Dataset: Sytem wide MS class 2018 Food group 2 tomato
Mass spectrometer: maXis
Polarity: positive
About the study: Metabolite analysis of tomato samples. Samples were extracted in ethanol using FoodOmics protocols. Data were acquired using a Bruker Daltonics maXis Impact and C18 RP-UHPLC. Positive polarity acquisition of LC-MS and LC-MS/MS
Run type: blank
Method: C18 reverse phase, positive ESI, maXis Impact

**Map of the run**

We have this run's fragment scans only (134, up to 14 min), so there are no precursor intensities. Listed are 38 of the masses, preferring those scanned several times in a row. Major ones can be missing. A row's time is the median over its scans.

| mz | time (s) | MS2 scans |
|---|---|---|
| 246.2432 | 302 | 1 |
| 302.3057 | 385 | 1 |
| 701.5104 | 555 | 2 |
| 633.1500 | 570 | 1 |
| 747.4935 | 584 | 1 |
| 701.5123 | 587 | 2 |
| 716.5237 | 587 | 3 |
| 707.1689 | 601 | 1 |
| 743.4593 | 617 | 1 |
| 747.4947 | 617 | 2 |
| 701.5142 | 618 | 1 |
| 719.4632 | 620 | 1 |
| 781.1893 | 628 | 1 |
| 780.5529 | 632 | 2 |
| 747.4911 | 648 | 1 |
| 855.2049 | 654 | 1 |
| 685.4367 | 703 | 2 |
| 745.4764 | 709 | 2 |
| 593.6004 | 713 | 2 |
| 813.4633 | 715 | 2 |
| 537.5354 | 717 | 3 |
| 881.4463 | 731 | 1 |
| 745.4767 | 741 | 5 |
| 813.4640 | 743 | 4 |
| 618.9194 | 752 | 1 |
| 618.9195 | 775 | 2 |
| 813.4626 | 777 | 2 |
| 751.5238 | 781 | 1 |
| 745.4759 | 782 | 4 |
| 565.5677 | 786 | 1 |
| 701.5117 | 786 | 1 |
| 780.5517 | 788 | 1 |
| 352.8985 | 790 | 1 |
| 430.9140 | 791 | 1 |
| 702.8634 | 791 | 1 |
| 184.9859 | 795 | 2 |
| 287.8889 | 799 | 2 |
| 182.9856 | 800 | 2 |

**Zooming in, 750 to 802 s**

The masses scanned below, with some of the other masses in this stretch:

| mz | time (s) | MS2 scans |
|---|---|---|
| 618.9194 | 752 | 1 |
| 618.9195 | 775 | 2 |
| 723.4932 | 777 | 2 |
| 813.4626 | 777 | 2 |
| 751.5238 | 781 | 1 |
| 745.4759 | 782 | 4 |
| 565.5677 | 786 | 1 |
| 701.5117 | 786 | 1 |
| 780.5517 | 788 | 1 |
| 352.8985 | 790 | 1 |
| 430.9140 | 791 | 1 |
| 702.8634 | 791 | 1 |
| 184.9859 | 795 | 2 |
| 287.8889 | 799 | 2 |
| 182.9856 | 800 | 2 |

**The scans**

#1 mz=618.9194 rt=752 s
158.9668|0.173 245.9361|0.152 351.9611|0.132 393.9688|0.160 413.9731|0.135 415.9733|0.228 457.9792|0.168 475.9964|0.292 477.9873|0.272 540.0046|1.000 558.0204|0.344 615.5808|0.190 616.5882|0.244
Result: Reads as inorganic or metal-containing ion. This scan alone may not settle the call.

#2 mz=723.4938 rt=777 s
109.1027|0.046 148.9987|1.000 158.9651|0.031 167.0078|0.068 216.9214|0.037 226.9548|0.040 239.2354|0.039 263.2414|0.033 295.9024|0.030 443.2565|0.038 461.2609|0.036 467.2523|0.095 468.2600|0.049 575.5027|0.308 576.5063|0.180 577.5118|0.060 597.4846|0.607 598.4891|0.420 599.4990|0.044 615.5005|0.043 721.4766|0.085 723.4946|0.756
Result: Ion formula C39H73NaO8P+; adduct and structure open. Class: Glycerophospholipids.
Fragment ions:
- 167.0078 = C2H9NaO5P+
- 467.2523 = C23H41NaO6P+
- 599.4990 = C37H68NaO4+
- 723.4946 = C39H73NaO8P+ precursor

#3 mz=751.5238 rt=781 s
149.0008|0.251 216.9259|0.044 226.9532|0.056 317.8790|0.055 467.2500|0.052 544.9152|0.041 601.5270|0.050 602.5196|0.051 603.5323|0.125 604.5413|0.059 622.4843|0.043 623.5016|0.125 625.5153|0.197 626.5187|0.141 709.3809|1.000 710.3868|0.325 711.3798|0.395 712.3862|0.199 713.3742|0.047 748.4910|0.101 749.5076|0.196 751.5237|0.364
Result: Ion formula C41H77NaO8P+; adduct and structure open. Much of the strong signal is not assigned to this ion.

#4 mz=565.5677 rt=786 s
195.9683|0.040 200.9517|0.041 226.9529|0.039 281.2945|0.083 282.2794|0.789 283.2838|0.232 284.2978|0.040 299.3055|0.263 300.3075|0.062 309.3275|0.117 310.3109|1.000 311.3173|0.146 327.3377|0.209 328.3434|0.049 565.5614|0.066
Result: Likely N-[2-(hexadecanoylamino)ethyl]octadecanamide, CCCCCCCCCCCCCCCCCC(=O)NCCNC(=O)CCCCCCCCCCCCCCC or a close isomer (C36H72N2O2, [M+H]+). Class: Fatty Acyls.
Fragment ions:
- 281.2945 = C18H37N2+
- 282.2794 = C18H36NO+
- 299.3055 = C18H39N2O+
- 309.3275 = C20H41N2+
- 310.3109 = C20H40NO+
- 327.3377 = C20H43N2O+
- 565.5614 = C36H73N2O2+ precursor

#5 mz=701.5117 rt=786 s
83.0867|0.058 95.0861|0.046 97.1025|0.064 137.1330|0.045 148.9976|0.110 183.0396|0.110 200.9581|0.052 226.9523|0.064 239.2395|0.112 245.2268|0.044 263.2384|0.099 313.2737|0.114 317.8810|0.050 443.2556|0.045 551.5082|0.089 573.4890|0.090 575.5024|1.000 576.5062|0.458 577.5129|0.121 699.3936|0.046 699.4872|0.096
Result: Likely formula C39H73O8P ([M+H]+, ion C39H74O8P+). Class: Glycerophospholipids.
Fragment ions:
- 83.0867 = C6H11+
- 95.0861 = C7H11+
- 137.1330 = C10H17+
- 245.2268 = C18H29+
- 263.2384 = C18H31O+
- 313.2737 = C19H37O3+
- 443.2556 = C23H40O6P+
- 573.4890 = C37H65O4+
- 575.5024 = C37H67O4+

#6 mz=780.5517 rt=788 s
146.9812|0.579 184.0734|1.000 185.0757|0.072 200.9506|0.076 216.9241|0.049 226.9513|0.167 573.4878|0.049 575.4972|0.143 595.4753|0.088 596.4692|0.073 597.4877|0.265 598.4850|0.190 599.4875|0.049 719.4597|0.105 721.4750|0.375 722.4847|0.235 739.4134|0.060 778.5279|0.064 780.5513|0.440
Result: Ion formula probably C42H80NNaO8P+. Class: Glycerophospholipids.
Fragment ions:
- 146.9812 = C2H5NaO4P+
- 595.4753 = C39H63O4+
- 721.4750 = C39H71NaO8P+ (C3H9N lost)
- 722.4847 = C39H72NaO8P+•
- 780.5513 = C42H80NNaO8P+ precursor

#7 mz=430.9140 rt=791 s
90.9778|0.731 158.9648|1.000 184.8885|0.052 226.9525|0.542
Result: Reads as salt cluster ion.

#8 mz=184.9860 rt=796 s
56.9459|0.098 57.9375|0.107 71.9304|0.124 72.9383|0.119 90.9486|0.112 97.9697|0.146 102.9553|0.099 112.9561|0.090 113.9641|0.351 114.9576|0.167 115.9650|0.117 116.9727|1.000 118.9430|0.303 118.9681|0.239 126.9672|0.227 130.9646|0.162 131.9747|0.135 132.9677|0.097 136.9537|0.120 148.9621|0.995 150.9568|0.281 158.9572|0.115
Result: Reads as inorganic or metal-containing ion.

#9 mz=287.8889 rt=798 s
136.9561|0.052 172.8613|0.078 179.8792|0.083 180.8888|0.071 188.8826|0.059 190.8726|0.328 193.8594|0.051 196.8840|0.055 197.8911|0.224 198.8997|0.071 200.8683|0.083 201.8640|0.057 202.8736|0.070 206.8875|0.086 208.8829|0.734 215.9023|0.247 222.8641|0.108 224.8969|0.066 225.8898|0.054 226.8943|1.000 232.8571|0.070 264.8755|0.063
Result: Reads as inorganic or metal-containing ion.

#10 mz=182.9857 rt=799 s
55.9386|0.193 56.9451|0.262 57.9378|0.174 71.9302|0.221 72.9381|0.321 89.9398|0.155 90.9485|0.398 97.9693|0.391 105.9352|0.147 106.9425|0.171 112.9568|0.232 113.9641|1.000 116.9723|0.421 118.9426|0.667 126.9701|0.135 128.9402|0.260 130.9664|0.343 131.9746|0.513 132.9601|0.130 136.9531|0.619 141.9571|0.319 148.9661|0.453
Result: Reads as inorganic or metal-containing ion.

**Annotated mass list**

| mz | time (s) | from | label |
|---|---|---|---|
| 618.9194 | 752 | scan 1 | probably an inorganic or metal-containing ion |
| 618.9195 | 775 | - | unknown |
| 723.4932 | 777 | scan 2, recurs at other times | C39H73NaO8P+ (perhaps background, or a peak's tail) |
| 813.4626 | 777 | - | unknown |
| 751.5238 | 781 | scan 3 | probably C41H77NaO8P+ (the spectrum may be mixed) |
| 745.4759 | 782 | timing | probably [M+2Na-H]+ of the molecule that gives 701.5117 (C39H73O8P) |
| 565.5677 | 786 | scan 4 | likely N-[2-(hexadecanoylamino)ethyl]octadecanamide or an isomer, C36H72N2O2 [M+H]+, usually a lab contaminant |
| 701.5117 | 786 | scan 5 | probably C39H73O8P [M+H]+ |
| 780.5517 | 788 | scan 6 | tentatively C42H80NNaO8P+ |
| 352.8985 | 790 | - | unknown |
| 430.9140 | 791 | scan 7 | probably a salt cluster ion |
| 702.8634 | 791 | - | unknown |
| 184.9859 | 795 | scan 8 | probably an inorganic or metal-containing ion |
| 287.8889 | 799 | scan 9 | probably an inorganic or metal-containing ion |
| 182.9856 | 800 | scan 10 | probably an inorganic or metal-containing ion |

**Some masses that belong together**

- At 786 s, 2 masses probably come from one molecule, C39H73O8P: 701.5117 [M+H]+ and 745.4759 [M+2Na-H]+.